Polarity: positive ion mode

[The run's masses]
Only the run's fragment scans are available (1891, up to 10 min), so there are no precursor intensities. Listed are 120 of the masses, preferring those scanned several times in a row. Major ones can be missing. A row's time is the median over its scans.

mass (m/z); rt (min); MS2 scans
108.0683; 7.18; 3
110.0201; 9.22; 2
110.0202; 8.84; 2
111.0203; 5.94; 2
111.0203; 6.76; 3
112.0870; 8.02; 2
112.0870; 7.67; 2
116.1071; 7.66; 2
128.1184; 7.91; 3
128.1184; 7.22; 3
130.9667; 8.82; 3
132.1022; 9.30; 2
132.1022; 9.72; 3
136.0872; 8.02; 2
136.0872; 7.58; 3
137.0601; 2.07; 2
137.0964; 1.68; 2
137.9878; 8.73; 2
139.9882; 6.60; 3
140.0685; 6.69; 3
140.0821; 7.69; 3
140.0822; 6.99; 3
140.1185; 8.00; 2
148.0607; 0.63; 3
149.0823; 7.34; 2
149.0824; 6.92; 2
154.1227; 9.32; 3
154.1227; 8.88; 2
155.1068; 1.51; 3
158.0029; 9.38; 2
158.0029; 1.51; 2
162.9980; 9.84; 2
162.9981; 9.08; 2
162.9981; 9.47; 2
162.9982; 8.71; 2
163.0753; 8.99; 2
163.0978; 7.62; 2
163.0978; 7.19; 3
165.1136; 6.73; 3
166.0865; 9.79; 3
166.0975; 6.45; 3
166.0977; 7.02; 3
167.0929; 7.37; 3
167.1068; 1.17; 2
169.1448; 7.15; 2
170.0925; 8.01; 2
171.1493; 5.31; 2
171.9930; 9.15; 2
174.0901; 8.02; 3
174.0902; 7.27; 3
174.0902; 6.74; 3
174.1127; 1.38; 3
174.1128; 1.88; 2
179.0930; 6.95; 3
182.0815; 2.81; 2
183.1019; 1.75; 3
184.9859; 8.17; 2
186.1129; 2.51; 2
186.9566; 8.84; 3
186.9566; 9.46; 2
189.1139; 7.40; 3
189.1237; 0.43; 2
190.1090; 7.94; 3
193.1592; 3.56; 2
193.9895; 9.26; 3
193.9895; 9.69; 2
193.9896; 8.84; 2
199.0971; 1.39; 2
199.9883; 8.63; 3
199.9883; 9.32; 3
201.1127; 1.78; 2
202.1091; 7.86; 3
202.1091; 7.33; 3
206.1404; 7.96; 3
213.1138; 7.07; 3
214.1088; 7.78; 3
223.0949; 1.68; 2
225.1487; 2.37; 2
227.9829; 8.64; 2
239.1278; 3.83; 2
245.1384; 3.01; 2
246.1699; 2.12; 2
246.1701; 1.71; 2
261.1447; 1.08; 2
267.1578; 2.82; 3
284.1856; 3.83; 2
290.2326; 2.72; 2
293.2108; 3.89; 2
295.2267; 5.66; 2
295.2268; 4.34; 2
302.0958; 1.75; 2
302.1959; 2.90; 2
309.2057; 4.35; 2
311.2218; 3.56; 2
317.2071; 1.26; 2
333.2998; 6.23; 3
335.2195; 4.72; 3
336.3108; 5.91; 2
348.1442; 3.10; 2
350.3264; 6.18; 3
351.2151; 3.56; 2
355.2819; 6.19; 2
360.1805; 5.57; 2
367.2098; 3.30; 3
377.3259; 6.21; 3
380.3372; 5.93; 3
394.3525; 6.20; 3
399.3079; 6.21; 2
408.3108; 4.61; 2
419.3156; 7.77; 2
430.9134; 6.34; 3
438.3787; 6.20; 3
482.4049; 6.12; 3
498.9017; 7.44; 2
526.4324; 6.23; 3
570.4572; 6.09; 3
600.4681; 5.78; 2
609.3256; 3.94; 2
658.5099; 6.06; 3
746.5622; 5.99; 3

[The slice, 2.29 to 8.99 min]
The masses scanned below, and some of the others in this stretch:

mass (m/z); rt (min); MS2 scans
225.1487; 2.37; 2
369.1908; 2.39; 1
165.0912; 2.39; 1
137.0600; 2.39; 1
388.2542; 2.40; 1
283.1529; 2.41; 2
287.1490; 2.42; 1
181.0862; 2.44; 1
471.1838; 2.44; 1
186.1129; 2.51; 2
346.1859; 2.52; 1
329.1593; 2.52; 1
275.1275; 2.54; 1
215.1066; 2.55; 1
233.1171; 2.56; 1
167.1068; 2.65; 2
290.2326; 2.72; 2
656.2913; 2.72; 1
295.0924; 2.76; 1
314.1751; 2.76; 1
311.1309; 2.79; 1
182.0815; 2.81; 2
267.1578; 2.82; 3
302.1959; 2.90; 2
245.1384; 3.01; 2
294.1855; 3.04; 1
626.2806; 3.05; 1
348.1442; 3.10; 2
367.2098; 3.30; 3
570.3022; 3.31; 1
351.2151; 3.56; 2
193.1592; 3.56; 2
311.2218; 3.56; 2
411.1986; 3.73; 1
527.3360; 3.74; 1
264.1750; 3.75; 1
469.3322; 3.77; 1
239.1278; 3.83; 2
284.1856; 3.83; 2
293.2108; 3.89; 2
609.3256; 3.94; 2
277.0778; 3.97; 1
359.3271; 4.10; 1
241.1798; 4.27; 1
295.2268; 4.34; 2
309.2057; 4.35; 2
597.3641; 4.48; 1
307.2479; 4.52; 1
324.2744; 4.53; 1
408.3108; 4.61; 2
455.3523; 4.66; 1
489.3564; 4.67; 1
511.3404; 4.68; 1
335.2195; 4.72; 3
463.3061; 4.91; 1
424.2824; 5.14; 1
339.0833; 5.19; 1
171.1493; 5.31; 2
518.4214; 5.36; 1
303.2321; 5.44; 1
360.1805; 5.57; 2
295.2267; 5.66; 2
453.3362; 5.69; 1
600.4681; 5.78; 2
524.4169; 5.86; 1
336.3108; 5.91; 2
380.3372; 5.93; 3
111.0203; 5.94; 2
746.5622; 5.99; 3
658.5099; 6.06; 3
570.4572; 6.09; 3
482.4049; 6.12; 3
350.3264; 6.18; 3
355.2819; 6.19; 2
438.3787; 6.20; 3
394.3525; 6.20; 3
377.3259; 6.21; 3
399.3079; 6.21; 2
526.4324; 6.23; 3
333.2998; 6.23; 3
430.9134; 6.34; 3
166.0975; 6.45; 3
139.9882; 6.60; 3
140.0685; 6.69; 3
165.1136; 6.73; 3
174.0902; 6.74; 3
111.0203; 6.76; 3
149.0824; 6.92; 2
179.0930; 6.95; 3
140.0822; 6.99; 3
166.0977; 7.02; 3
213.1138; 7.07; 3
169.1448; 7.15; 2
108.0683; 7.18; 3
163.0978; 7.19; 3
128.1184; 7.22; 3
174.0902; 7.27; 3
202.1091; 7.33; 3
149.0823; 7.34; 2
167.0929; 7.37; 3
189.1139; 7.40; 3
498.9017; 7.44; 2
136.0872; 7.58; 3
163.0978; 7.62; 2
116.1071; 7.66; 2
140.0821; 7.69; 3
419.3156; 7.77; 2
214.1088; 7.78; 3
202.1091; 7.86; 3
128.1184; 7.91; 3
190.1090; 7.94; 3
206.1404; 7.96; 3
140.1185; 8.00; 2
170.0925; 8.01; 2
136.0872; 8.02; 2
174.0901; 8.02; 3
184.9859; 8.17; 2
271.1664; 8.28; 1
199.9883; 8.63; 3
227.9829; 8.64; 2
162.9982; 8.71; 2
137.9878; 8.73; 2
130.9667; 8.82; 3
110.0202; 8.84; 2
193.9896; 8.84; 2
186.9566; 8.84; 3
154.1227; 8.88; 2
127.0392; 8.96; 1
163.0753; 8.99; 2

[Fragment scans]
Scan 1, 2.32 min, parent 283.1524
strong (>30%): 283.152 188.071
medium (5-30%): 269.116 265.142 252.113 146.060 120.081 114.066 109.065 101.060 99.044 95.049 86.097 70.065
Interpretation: Losses from the precursor: H2O to 265.142. Low-mass fragments fit 120.081 C8H10N+, 114.066 C4H8N3O+, 109.065 C7H9O+, 101.060 C5H9O2+, 99.044 C5H7O2+, 95.049 C6H7O+, 86.097 C5H12N+, 70.065 C4H8N+.

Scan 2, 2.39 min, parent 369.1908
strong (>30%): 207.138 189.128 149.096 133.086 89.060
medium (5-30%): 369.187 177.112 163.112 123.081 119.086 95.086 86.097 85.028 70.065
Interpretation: Losses from the precursor: C6H10O5 to 207.138, C6H12O6 to 189.128. Low-mass fragments fit 163.112 C11H15O+, 149.096 C10H13O+, 133.086 C6H13O3+, 123.081 C8H11O+, 119.086 C9H11+, 95.086 C7H11+, 89.060 C4H9O2+, 86.097 C5H12N+, 85.028 C4H5O2+, 70.065 C4H8N+.

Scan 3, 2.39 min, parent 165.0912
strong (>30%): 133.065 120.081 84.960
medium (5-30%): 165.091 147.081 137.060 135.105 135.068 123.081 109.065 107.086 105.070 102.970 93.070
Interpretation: Losses from the precursor: C2H4 to 137.060, CH4O to 133.065, C2H4O2 to 105.070. Low-mass fragments fit 137.060 C8H9O2+, 123.081 C8H11O+, 120.081 C8H10N+, 109.065 C7H9O+, 107.086 C8H11+, 105.070 C8H9+, 93.070 C7H9+.

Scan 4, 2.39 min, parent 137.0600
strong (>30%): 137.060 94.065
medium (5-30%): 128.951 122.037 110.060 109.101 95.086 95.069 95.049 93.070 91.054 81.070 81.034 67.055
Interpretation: Best ion formula, uncertain: C8H9O2+.

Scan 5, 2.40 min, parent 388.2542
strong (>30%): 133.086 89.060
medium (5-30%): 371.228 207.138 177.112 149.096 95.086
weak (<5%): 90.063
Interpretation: Likely Octaethylene glycol, OCCOCCOCCOCCOCCOCCOCCOCCO (C16H34O9, [M+NH4]+). Class: Organooxygen compounds.
Possible structures for C16H34O9 [M+NH4]+ (probability): Octaethylene glycol, OCCOCCOCCOCCOCCOCCOCCOCCO, p=0.88 | something else, p=0.12
Annotated peaks: 371.228: C16H35O9+ (NH3 lost) | 207.138: C13H19O2+ | 177.112: C8H17O4+ (*CCOCCOCCOCCO) | 149.096: C10H13O+ | 133.086: C6H13O3+ (*CCOCCOCCO) | 95.086: C7H11+ | 89.060: C4H9O2+ (*CCOCCO)

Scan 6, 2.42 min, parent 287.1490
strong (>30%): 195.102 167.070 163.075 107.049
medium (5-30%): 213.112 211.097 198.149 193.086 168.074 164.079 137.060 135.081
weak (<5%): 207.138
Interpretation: Likely formula C14H22O6 ([M+H]+, ion C14H23O6+).
Possible structures for C14H22O6 [M+H]+ (probability): COc1cc(CCCO)cc(OC)c1OC(CO)CO, p=0.14 | something else, p=0.86
Annotated peaks: 213.112: C11H17O4+ (C3H6O2 lost) | 211.097: C11H15O4+ (C3H8O2 lost) | 207.138: C13H19O2+ (CH4O4 lost) | 195.102: C11H15O3+ (C3H8O3 lost) | 193.086: C11H13O3+ | 167.070: C9H11O3+ | 137.060: C8H9O2+ | 135.081: C9H11O+ | 107.049: C7H7O+

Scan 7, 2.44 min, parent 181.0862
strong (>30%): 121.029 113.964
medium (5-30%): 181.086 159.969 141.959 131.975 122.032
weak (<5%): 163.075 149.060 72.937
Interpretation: Best ion formula, uncertain: C10H13O3+.
Annotated peaks: 181.086: C10H13O3+ precursor | 163.075: C10H11O2+ (H2O lost) | 149.060: C9H9O2+ (CH4O lost) | 121.029: C7H5O2+ (C3H8O lost)

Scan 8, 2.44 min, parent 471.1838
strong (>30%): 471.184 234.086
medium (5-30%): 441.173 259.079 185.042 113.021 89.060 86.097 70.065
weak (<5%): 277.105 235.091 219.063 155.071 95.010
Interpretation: Losses from the precursor: CH2O to 441.173. Low-mass fragments fit 155.071 C8H11O3+, 89.060 C4H9O2+, 86.097 C5H12N+, 70.065 C4H8N+.

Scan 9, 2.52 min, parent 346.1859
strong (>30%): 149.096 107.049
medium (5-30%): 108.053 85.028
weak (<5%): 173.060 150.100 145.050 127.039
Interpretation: [M+NH4]+ of C16H24O7; probably Rhododendrin, CC(CCc1ccc(O)cc1)OC1OC(CO)C(O)C(O)C1O or a near isomer. Class: Fatty Acyls.
Annotated peaks: 173.060: C11H9O2+ | 149.096: C10H13O+ | 145.050: C6H9O4+ | 127.039: C6H7O3+ | 107.049: C7H7O+ | 85.028: C4H5O2+

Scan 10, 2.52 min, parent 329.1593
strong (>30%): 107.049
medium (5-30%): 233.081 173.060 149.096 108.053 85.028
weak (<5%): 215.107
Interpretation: Comes out with scan 9, and together they fit one molecule, C16H24O7, as [M+NH4]+ there and [M+H]+ here. The ion is then C16H25O7+.
Possible structures for C16H24O7 [M+H]+ (probability): Rhododendrin, CC(CCc1ccc(O)cc1)OC1OC(CO)C(O)C(O)C1O, p=0.47 | CC(O)CCc1ccc(OC2OC(CO)C(O)C(O)C2O)cc1, p=0.10 | something else, p=0.43
Annotated peaks: 233.081: C13H13O4+ | 215.107: C14H15O2+ | 173.060: C11H9O2+ | 149.096: C10H13O+ | 107.049: C7H7O+ | 85.028: C4H5O2+

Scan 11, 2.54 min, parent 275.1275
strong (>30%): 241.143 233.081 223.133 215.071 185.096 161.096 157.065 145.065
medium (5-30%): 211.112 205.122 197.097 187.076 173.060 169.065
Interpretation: Level 4: C16H19O4+.
Annotated peaks: 233.081: C13H13O4+ (C3H6 lost) | 215.071: C13H11O3+ (C3H8O lost) | 211.112: C15H15O+ (CH2O2 + H2O lost) | 205.122: C13H17O2+ (C3H2O2 lost) | 197.097: C14H13O+ (C2H6O3 lost) | 187.076: C12H11O2+ (C4H8O2 lost) | 185.096: C13H13O+ (C3H6O3 lost) | 173.060: C11H9O2+ | 169.065: C12H9O+ | 161.096: C11H13O+ | 157.065: C11H9O+ | 145.065: C10H9O+

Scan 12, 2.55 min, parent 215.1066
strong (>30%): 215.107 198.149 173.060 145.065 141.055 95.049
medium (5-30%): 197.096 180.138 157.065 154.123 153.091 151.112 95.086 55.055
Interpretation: Ion formula C14H15O2+; adduct and structure open.
Annotated peaks: 215.107: C14H15O2+ precursor | 197.096: C14H13O+ (H2O lost) | 173.060: C11H9O2+ (C3H6 lost) | 157.065: C11H9O+ (C3H6O lost) | 145.065: C10H9O+ (C4H6O lost) | 95.086: C7H11+ | 95.049: C6H7O+ | 55.055: C4H7+

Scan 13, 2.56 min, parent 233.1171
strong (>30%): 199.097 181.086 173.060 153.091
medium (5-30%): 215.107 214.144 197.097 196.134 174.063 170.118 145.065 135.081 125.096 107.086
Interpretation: Likely formula C14H16O3 ([M+H]+, ion C14H17O3+).
Annotated peaks: 215.107: C14H15O2+ (H2O lost) | 197.097: C14H13O+ (2 H2O lost) | 181.086: C10H13O3+ (C4H4 lost) | 173.060: C11H9O2+ (C3H8O lost) | 153.091: C9H13O2+ (C5H4O lost) | 145.065: C10H9O+ (C4H8O2 lost) | 135.081: C9H11O+ (C5H6O2 lost) | 125.096: C8H13O+ | 107.086: C8H11+

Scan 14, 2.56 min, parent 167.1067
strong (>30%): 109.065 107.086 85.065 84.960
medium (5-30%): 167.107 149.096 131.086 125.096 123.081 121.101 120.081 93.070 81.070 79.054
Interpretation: Precursor ion composition C10H15O2+; no structure assigned.
Annotated peaks: 167.107: C10H15O2+ precursor | 149.096: C10H13O+ (H2O lost) | 131.086: C10H11+ (2 H2O lost) | 125.096: C8H13O+ (C2H2O lost) | 123.081: C8H11O+ (C2H4O lost) | 121.101: C9H13+ (CH2O2 lost) | 109.065: C7H9O+ (C3H6O lost) | 107.086: C8H11+ (C2H4O2 lost) | 93.070: C7H9+ (C3H6O2 lost) | 85.065: C5H9O+ (C5H6O lost) | 81.070: C6H9+ (C4H6O2 lost) | 79.054: C6H7+ (C4H8O2 lost)

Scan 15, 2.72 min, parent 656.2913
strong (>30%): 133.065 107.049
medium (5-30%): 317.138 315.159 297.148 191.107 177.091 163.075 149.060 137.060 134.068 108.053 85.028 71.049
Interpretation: Likely formula C31H42O14 ([M+NH4]+, ion C31H46NO14+).
Annotated peaks: 317.138: C18H21O5+ | 315.159: C19H23O4+ | 297.148: C19H21O3+ | 191.107: C12H15O2+ | 177.091: C11H13O2+ | 163.075: C10H11O2+ | 149.060: C9H9O2+ | 137.060: C8H9O2+ | 133.065: C9H9O+ | 107.049: C7H7O+ | 85.028: C4H5O2+ | 71.049: C4H7O+

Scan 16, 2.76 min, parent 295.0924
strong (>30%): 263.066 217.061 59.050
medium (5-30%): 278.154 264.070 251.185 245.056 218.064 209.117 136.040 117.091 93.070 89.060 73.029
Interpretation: Likely formula C13H14N2O6 ([M+H]+, ion C13H15N2O6+).
Annotated peaks: 263.066: C12H11N2O5+ (CH4O lost) | 245.056: C12H9N2O4+ | 217.061: C11H9N2O3+ (C2H6O3 lost) | 136.040: C7H6NO2+ | 93.070: C7H9+ | 89.060: C4H9O2+ | 73.029: C3H5O2+ | 59.050: C3H7O+

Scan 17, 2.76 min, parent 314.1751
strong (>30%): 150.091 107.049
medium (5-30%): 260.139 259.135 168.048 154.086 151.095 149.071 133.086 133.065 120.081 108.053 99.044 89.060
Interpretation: Ion formula C19H24NO3+; adduct and structure open.
Annotated peaks: 154.086: C8H12NO2+ | 150.091: C9H12NO+ | 133.065: C9H9O+ | 120.081: C8H10N+ | 107.049: C7H7O+ | 99.044: C5H7O2+

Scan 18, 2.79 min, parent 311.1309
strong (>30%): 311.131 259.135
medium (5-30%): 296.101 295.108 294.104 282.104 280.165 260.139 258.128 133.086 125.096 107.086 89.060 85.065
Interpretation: Desloratadine, Clc1ccc2c(c1)CCc1cccnc1C2=C1CCNCC1 or a close isomer (C19H19ClN2, [M+H]+).
Possible structures for C19H19ClN2 [M+H]+ (probability): Desloratadine, Clc1ccc2c(c1)CCc1cccnc1C2=C1CCNCC1, p=0.45 | Clc1ccc2c(n1)C(=C1CCNCC1)c1ccccc1CC2, p=0.10 | Clc1ccc2c(c1)CC(=C1CCNCC1)c1ncccc1C2, p=0.06 | Clc1ccnc2c1CCc1ccccc1C2=C1CCNCC1, p=0.04 | Clc1ccc2c(c1)CCc1ccncc1C2=C1CCNCC1, p=0.04 | something else, p=0.31
Annotated peaks: 311.131: C19H20ClN2+ precursor | 294.104: C19H17ClN+ (NH3 lost) | 282.104: C18H17ClN+ (CH3N lost) | 259.135: C19H17N+• | 107.086: C8H11+

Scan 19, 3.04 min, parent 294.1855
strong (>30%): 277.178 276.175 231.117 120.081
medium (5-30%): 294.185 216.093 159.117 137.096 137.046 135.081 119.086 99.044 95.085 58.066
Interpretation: Tentatively CN(C)CCCC1(O)c2ccccc2C=Cc2ccccc21 or a related isomer (C20H23NO, [M+H]+).
Annotated peaks: 294.185: C20H24NO+ precursor | 276.175: C20H22N+ (H2O lost) | 231.117: C18H15+ | 216.093: C17H12+• | 159.117: C12H15+ | 137.096: C9H13O+ | 135.081: C9H11O+ | 120.081: C8H10N+ | 119.086: C9H11+ | 95.085: C7H11+ | 58.066: C3H8N+

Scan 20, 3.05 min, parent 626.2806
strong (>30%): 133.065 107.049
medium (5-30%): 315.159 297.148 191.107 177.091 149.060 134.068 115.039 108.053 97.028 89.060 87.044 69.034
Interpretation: Likely formula C30H40O13 ([M+NH4]+, ion C30H44NO13+). Class: Diarylheptanoids.
Possible structures for C30H40O13 [M+NH4]+ (probability): O=C(CCc1ccc(O)cc1)CC(CCc1ccc(O)cc1)OC1OC(CO)C(O)C(O)C1OC1OCC(O)(CO)C1O, p=0.05 | O=C(CCc1ccc(O)cc1)CC(CCc1ccc(O)cc1)OC1OC(COC2OC(CO)C(O)C2O)C(O)C(O)C1O, p=0.04 | O=C(CCc1ccc(O)cc1)CC(CCc1ccc(O)cc1)OC1OC(COC2OCC(O)(CO)C2O)C(O)C(O)C1O, p=0.04 | O=C(CCc1ccc(O)cc1)CC(CCc1ccc(O)cc1)OC1OCC(O)C(OC2OC(CO)C(O)C(O)C2O)C1O, p=0.03 | something else, p=0.84
Annotated peaks: 315.159: C19H23O4+ | 297.148: C19H21O3+ | 191.107: C12H15O2+ | 177.091: C11H13O2+ | 149.060: C9H9O2+ | 133.065: C9H9O+ | 115.039: C5H7O3+ | 107.049: C7H7O+ | 97.028: C5H5O2+ | 89.060: C4H9O2+ | 87.044: C4H7O2+ | 69.034: C4H5O+

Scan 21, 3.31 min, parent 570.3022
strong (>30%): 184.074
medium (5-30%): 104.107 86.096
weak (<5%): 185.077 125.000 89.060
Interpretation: Low-mass fragments fit 104.107 C5H14NO+, 86.096 C5H12N+. Ranked ion formulas (unconfirmed): C27H44N3O10+, score 0.19.

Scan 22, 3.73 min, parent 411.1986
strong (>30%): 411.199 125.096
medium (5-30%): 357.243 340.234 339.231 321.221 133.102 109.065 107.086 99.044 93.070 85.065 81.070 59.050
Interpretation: Likely formula C19H32O8 ([M+Na]+, ion C19H32NaO8+). Another ion of the same compound would help confirm this.
Annotated peaks: 411.199: C19H32NaO8+ precursor | 133.102: C10H13+ | 125.096: C8H13O+ | 109.065: C7H9O+ | 107.086: C8H11+ | 99.044: C5H7O2+ | 93.070: C7H9+ | 85.065: C5H9O+ | 81.070: C6H9+ | 59.050: C3H7O+

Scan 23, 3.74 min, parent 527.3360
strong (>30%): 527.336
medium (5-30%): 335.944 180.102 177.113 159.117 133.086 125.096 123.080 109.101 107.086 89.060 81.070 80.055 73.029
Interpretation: Low-mass fragments fit 159.117 C12H15+, 133.086 C6H13O3+, 125.096 C8H13O+, 123.080 C8H11O+, 109.101 C8H13+, 107.086 C8H11+, 89.060 C4H9O2+, 81.070 C6H9+, 73.029 C3H5O2+.

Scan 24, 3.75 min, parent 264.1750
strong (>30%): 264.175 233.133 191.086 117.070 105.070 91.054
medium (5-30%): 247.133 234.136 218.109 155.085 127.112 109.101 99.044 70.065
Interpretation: Likely Nortriptyline, CNCCC=C1c2ccccc2CCc2ccccc21 (C19H21N, [M+H]+). Class: Dibenzocycloheptenes.
Possible structures for C19H21N [M+H]+ (probability): Nortriptyline, CNCCC=C1c2ccccc2CCc2ccccc21, p=0.71 | something else, p=0.29
Annotated peaks: 264.175: C19H22N+ precursor | 233.133: C18H17+ (CH5N lost) | 218.109: C17H14+• | 191.086: C15H11+ (C4H11N lost) | 155.085: C12H11+ | 117.070: C9H9+ | 109.101: C8H13+ | 105.070: C8H9+ | 91.054: C7H7+ benzyl/tropylium | 70.065: C4H8N+

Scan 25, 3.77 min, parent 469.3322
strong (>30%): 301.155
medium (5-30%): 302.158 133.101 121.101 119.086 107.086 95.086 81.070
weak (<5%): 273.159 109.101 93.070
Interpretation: Ion formula C30H45O4+; adduct and structure open. Much of the strong signal is not assigned to this ion.

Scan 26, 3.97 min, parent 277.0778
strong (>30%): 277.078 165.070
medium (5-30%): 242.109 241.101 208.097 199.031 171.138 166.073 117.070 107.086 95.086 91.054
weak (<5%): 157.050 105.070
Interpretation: [M+H-H2O]+ of C19H15ClO; best candidate, uncertain: (2-Chlorophenyl)diphenylmethanol, OC(c1ccccc1)(c1ccccc1)c1ccccc1Cl. Class: Triphenyl compounds.
Possible structures for C19H15ClO [M+H-H2O]+ (probability): (2-Chlorophenyl)diphenylmethanol, OC(c1ccccc1)(c1ccccc1)c1ccccc1Cl, p=0.67 | (4-chlorophenyl)-diphenylmethanol, OC(c1ccccc1)(c1ccccc1)c1ccc(Cl)cc1, p=0.03 | something else, p=0.30
Annotated peaks: 277.078: C19H14Cl+ precursor | 242.109: C19H14+• | 241.101: C19H13+ (HCl lost) | 199.031: C13H8Cl+ (C6H6 lost) | 165.070: C13H9+ | 117.070: C9H9+ | 105.070: C8H9+ | 91.054: C7H7+

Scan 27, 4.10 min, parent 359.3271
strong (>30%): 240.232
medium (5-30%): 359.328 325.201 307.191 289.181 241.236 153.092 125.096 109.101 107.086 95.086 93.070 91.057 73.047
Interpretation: Best ion formula, uncertain: C20H43N2O3+.
Annotated peaks: 359.328: C20H43N2O3+ precursor | 240.232: C15H30NO+ | 153.092: C9H13O2+ | 125.096: C8H13O+ | 109.101: C8H13+ | 107.086: C8H11+ | 95.086: C7H11+ | 93.070: C7H9+

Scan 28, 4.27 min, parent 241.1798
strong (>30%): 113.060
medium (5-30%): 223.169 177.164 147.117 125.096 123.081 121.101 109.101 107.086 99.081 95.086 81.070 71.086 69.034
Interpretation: Ion formula C14H25O3+; adduct and structure open.
Annotated peaks: 223.169: C14H23O2+ (H2O lost) | 177.164: C13H21+ (CH2O2 + H2O lost) | 147.117: C11H15+ | 125.096: C8H13O+ | 123.081: C8H11O+ | 121.101: C9H13+ | 113.060: C6H9O2+ | 109.101: C8H13+ | 107.086: C8H11+ | 99.081: C6H11O+ | 95.086: C7H11+ | 81.070: C6H9+ | 71.086: C5H11+ | 69.034: C4H5O+

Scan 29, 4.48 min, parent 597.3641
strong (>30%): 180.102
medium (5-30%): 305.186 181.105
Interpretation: Ion formula C33H49N4O6+; adduct and structure open. Class: Tetrapyrroles and derivatives.
Annotated peaks: 305.186: C17H25N2O3+ | 180.102: C10H14NO2+

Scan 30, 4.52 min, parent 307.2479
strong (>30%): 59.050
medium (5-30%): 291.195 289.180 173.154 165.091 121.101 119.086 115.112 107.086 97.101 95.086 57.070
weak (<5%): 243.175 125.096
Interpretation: Likely formula C16H34O5 ([M+H]+, ion C16H35O5+). Class: Organooxygen compounds.
Possible structures for C16H34O5 [M+H]+ (probability): CCCCOCC(C)OCC(C)OCC(C)OCC(C)O, p=0.42 | 2-[2-[2-(2-butoxypropoxy)propoxy]propoxy]propan-1-ol, CCCCOC(C)COC(C)COC(C)COC(C)CO, p=0.13 | 3-[3-[3-(3-butoxypropoxy)propoxy]propoxy]propan-1-ol, CCCCOCCCOCCCOCCCOCCCO, p=0.09 | 2-[2-[2-(2-butan-2-yloxypropoxy)propoxy]propoxy]propan-1-ol, CCC(C)OC(C)COC(C)COC(C)COC(C)CO, p=0.04 | CC(O)COC(C)COC(C)COC(C)COC(C)(C)C, p=0.04 | something else, p=0.28
Annotated peaks: 173.154: C10H21O2+ | 125.096: C8H13O+ | 121.101: C9H13+ | 119.086: C9H11+ | 115.112: C7H15O+ | 107.086: C8H11+ | 97.101: C7H13+ | 95.086: C7H11+ | 59.050: C3H7O+ | 57.070: C4H9+

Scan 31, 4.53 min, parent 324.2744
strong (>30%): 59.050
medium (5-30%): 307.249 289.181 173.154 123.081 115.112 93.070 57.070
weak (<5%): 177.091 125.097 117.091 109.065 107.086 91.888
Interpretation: Comes out with scan 30, and together they fit one molecule, C16H34O5, as [M+H]+ there and [M+NH4]+ here. That would make the ion C16H38NO5+.
Annotated peaks: 307.249: C16H35O5+ (NH3 lost) | 173.154: C10H21O2+ | 125.097: C8H13O+ | 123.081: C8H11O+ | 117.091: C6H13O2+ | 115.112: C7H15O+ | 109.065: C7H9O+ | 107.086: C8H11+ | 93.070: C7H9+ | 59.050: C3H7O+ | 57.070: C4H9+

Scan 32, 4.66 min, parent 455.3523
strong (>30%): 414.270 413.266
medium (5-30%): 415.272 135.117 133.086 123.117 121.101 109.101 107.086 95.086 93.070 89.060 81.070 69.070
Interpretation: Ion formula C30H47O3+; adduct and structure open. Much of the strong signal is not assigned to this ion.

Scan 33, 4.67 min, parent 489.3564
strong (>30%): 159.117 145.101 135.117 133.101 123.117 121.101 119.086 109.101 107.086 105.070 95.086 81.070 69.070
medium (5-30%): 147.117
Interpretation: Ion formula C30H49O5+; adduct and structure open. Class: Prenol lipids.
Annotated peaks: 159.117: C12H15+ | 147.117: C11H15+ | 145.101: C11H13+ | 135.117: C10H15+ | 133.101: C10H13+ | 123.117: C9H15+ | 121.101: C9H13+ | 119.086: C9H11+ | 109.101: C8H13+ | 107.086: C8H11+ | 105.070: C8H9+ | 95.086: C7H11+ | 81.070: C6H9+ | 69.070: C5H9+

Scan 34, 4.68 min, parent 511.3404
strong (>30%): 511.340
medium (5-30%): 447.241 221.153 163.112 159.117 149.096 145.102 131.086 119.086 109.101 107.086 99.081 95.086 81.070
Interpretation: Ion formula C30H48NaO5+; adduct and structure open. Another ion of the same compound would help confirm this.
Annotated peaks: 511.340: C30H48NaO5+ precursor | 221.153: C14H21O2+ | 163.112: C11H15O+ | 159.117: C12H15+ | 149.096: C10H13O+ | 145.102: C11H13+ | 131.086: C10H11+ | 119.086: C9H11+ | 109.101: C8H13+ | 107.086: C8H11+ | 99.081: C6H11O+ | 95.086: C7H11+ | 81.070: C6H9+

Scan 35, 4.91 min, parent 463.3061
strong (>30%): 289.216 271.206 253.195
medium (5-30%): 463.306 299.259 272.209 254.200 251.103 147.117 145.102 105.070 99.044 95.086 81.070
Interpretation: Ion formula C27H43O6+; adduct and structure open. Class: Steroids and steroid derivatives.
Annotated peaks: 463.306: C27H43O6+ precursor | 299.259: C18H35O3+ | 289.216: C19H29O2+ | 271.206: C19H27O+ | 253.195: C19H25+ | 147.117: C11H15+ | 145.102: C11H13+ | 105.070: C8H9+ | 99.044: C5H7O2+ | 95.086: C7H11+ | 81.070: C6H9+

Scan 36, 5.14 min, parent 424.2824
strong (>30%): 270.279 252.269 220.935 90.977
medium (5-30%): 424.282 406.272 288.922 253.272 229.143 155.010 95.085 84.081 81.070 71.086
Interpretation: Best ion formula, uncertain: C20H43NO6P+. Class: Glycerophospholipids.
Annotated peaks: 424.282: C20H43NO6P+ precursor | 406.272: C20H41NO5P+ (H2O lost) | 270.279: C17H36NO+ | 252.269: C17H34N+ | 155.010: C3H8O5P+ | 95.085: C7H11+ | 84.081: C5H10N+ | 81.070: C6H9+ | 71.086: C5H11+

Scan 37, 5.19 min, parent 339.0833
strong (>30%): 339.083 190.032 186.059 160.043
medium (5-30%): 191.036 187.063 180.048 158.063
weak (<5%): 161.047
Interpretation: Tentative: Pyochelin Methyl Ester (C15H18N2O3S2, [M+H]+), C1(C2CSC(c3ccccc3O)=N2)SCC(C(=O)OC)N1C, or a close isomer. Compound class: Organic acids and derivatives > Carboxylic acids and derivatives.
Annotated peaks: 339.083: C15H19N2O3S2+ precursor | 190.032: C10H8NOS+ | 186.059: C8H12NO2S+ | 180.048: C9H10NOS+ | 160.043: C6H10NO2S+ | 158.063: C7H12NOS+

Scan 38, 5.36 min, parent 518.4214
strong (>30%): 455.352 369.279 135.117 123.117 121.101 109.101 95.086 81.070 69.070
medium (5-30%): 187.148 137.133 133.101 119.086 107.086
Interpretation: Likely formula C32H52O4 ([M+NH4]+, ion C32H56NO4+).
Annotated peaks: 455.352: C30H47O3+ | 187.148: C14H19+ | 137.133: C10H17+ | 135.117: C10H15+ | 133.101: C10H13+ | 123.117: C9H15+ | 121.101: C9H13+ | 119.086: C9H11+ | 109.101: C8H13+ | 107.086: C8H11+ | 95.086: C7H11+ | 81.070: C6H9+ | 69.070: C5H9+

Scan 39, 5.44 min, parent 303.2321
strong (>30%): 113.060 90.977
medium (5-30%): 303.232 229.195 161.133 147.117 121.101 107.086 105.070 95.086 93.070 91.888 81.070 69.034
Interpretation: Ion formula C20H31O2+; adduct and structure open.
Annotated peaks: 303.232: C20H31O2+ precursor | 229.195: C17H25+ (C3H6O2 lost) | 161.133: C12H17+ | 147.117: C11H15+ | 121.101: C9H13+ | 113.060: C6H9O2+ | 107.086: C8H11+ | 105.070: C8H9+ | 95.086: C7H11+ | 93.070: C7H9+ | 81.070: C6H9+ | 69.034: C4H5O+

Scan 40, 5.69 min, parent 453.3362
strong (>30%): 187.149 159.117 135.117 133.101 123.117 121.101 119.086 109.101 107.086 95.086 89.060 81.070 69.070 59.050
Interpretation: Ion formula C30H45O3+; adduct and structure open. Class: Prenol lipids.
Annotated peaks: 187.149: C14H19+ | 159.117: C12H15+ | 135.117: C10H15+ | 133.101: C10H13+ | 123.117: C9H15+ | 121.101: C9H13+ | 119.086: C9H11+ | 109.101: C8H13+ | 107.086: C8H11+ | 95.086: C7H11+ | 81.070: C6H9+ | 69.070: C5H9+ | 59.050: C3H7O+

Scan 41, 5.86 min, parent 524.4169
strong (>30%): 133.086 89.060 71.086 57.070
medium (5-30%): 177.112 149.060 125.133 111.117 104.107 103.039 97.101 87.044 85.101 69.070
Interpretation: Likely formula C27H54O8 ([M+NH4]+, ion C27H58NO8+).
Annotated peaks: 149.060: C9H9O2+ | 125.133: C9H17+ | 111.117: C8H15+ | 103.039: C4H7O3+ | 97.101: C7H13+ | 87.044: C4H7O2+ | 85.101: C6H13+ | 71.086: C5H11+ | 69.070: C5H9+ | 57.070: C4H9+

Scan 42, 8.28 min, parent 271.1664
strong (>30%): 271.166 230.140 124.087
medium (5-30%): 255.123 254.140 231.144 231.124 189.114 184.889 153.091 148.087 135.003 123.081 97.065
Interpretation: Ion formula C14H19N6+; adduct and structure open. Another ion of the same compound would help confirm this.
Annotated peaks: 271.166: C14H19N6+ precursor | 254.140: C14H16N5+ (NH3 lost) | 230.140: C12H16N5+ (C2H3N lost) | 189.114: C10H13N4+ (C4H6N2 lost) | 148.087: C8H10N3+ | 124.087: C6H10N3+

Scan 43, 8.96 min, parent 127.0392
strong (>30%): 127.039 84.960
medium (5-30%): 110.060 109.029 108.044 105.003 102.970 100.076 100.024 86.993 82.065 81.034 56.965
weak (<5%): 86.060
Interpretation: Best ion formula, uncertain: C6H7O3+. Another ion of the same compound would help confirm this. Much of the strong signal is not assigned to this ion.

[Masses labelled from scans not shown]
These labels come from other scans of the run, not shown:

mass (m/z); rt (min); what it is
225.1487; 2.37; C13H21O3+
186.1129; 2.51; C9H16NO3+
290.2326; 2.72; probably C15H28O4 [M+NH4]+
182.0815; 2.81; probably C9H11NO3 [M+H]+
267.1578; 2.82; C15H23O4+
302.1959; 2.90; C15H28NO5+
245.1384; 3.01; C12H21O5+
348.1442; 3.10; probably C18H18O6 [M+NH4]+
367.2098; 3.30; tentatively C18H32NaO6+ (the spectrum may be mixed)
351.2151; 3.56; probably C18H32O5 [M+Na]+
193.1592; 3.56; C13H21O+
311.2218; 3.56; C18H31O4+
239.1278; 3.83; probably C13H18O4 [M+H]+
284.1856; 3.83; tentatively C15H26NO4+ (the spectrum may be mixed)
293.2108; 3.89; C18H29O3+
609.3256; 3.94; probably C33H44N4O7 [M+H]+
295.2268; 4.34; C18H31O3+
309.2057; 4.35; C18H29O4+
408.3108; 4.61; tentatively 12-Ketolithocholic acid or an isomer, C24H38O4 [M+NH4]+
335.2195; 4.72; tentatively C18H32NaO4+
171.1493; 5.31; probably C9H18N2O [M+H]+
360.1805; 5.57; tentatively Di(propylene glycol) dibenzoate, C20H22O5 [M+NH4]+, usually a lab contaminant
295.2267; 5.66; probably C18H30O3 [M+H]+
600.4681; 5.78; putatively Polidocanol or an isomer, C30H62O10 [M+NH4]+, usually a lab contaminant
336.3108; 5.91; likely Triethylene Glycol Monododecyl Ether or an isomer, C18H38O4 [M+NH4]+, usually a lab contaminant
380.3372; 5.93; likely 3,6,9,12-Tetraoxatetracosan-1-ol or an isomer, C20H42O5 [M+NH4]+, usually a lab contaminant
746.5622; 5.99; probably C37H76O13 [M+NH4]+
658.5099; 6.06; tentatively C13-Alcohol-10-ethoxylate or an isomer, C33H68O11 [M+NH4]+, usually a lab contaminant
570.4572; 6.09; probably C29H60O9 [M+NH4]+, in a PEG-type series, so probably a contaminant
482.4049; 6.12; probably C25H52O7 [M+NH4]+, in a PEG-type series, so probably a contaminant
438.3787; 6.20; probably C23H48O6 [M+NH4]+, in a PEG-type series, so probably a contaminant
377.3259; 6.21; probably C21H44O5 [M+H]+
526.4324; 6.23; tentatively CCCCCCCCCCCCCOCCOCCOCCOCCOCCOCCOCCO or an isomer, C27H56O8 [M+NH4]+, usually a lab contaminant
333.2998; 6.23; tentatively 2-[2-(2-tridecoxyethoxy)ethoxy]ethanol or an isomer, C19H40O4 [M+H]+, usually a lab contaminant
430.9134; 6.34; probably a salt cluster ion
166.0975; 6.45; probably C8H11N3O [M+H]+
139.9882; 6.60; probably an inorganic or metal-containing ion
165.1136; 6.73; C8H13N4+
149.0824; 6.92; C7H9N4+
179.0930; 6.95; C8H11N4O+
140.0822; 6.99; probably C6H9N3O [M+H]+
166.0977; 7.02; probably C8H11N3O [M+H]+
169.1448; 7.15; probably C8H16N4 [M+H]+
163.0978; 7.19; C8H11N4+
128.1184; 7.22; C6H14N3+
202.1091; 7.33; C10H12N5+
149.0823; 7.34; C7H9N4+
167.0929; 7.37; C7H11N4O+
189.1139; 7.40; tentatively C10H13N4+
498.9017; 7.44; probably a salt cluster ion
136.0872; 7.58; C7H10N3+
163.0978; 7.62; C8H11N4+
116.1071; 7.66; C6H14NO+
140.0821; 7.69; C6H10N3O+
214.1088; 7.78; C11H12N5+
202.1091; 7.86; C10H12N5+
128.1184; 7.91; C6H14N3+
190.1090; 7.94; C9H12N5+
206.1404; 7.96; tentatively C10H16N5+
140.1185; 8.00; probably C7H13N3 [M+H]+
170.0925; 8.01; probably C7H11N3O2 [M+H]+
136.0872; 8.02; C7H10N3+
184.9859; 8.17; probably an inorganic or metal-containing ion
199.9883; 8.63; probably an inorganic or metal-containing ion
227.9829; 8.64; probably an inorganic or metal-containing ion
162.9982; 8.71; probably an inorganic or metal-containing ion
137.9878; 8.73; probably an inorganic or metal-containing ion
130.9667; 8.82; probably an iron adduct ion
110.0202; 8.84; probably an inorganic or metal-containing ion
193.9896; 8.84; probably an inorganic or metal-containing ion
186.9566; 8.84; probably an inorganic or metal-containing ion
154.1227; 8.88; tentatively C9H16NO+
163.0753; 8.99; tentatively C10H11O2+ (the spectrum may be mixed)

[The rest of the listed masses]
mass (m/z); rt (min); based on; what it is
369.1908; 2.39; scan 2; unlabelled
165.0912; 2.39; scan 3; unlabelled
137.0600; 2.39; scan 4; tentatively C8H9O2+
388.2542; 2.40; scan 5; likely Octaethylene glycol, C16H34O9 [M+NH4]+, usually a lab contaminant
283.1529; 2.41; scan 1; unlabelled
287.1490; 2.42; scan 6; probably C14H22O6 [M+H]+
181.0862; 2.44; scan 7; tentatively C10H13O3+
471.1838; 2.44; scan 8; unlabelled
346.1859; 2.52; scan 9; likely Rhododendrin or an isomer, C16H24O7 [M+NH4]+
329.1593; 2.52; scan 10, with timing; probably [M+H]+ of the molecule that gives 346.1859 (likely Rhododendrin or an isomer)
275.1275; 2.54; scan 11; C16H19O4+
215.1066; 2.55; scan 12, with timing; probably [M+H-H2O]+ of the molecule that gives 233.1171 (C14H16O3)
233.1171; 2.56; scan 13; probably C14H16O3 [M+H]+
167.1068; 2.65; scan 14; C10H15O2+
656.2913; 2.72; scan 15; probably C31H42O14 [M+NH4]+
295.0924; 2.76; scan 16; probably C13H14N2O6 [M+H]+
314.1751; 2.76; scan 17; C19H24NO3+
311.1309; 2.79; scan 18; Desloratadine or an isomer, C19H19ClN2 [M+H]+
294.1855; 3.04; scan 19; tentatively CN(C)CCCC1(O)c2ccccc2C=Cc2ccccc21 or an isomer, C20H23NO [M+H]+
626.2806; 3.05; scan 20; probably C30H40O13 [M+NH4]+
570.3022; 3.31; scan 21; unlabelled
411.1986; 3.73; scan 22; probably C19H32O8 [M+Na]+
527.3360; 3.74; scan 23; unlabelled
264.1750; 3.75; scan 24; likely Nortriptyline, C19H21N [M+H]+
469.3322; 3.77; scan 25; probably C30H45O4+ (the spectrum may be mixed)
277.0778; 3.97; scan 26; tentatively (2-Chlorophenyl)diphenylmethanol, C19H15ClO [M+H-H2O]+
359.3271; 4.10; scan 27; tentatively C20H43N2O3+
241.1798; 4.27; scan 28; C14H25O3+
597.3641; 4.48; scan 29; C33H49N4O6+
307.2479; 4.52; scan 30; probably C16H34O5 [M+H]+
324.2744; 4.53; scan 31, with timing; probably [M+NH4]+ of the molecule that gives 307.2479 (C16H34O5)
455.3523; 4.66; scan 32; probably C30H47O3+ (the spectrum may be mixed)
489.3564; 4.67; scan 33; C30H49O5+
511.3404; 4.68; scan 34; probably C30H48NaO5+
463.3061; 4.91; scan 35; C27H43O6+
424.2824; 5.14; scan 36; tentatively C20H43NO6P+
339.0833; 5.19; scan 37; tentatively Pyochelin Methyl Ester or an isomer, C15H18N2O3S2 [M+H]+
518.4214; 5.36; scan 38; probably C32H52O4 [M+NH4]+
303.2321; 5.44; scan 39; C20H31O2+
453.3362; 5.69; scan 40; C30H45O3+
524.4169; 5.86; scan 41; probably C27H54O8 [M+NH4]+
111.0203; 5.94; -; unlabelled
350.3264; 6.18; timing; probably [M+NH4]+ of the molecule that gives 333.2998 (tentatively 2-[2-(2-tridecoxyethoxy)ethoxy]ethanol or an isomer), usually a lab contaminant
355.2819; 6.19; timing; probably [M+Na]+ of the molecule that gives 333.2998 (tentatively 2-[2-(2-tridecoxyethoxy)ethoxy]ethanol or an isomer), usually a lab contaminant
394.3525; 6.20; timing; probably [M+NH4]+ of the molecule that gives 377.3259 (C21H44O5)
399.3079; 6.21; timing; probably [M+Na]+ of the molecule that gives 377.3259 (C21H44O5)
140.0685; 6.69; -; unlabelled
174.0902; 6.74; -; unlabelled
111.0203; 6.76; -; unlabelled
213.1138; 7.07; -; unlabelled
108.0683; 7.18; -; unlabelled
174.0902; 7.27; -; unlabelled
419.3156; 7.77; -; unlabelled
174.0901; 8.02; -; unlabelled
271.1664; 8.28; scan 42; probably C14H19N6+
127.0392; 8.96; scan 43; tentatively C6H7O3+ (the spectrum may be mixed)

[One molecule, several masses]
- At 2.52 min, 2 masses probably come from one molecule, likely Rhododendrin or an isomer (C16H24O7): 346.1859 [M+NH4]+ and 329.1593 [M+H]+.
- At 2.56 min, 2 masses probably come from one molecule, C14H16O3: 233.1171 [M+H]+ and 215.1066 [M+H-H2O]+.
- At 4.52 min, 2 masses probably come from one molecule, C16H34O5: 307.2479 [M+H]+ and 324.2744 [M+NH4]+.
- At 6.21 min, 3 masses probably come from one molecule, C21H44O5: 377.3259 [M+H]+, 399.3079 [M+Na]+ and 394.3525 [M+NH4]+.
- At 6.23 min, 3 masses probably come from one molecule, tentatively 2-[2-(2-tridecoxyethoxy)ethoxy]ethanol or an isomer (C19H40O4), usually a lab contaminant: 333.2998 [M+H]+, 355.2819 [M+Na]+ and 350.3264 [M+NH4]+.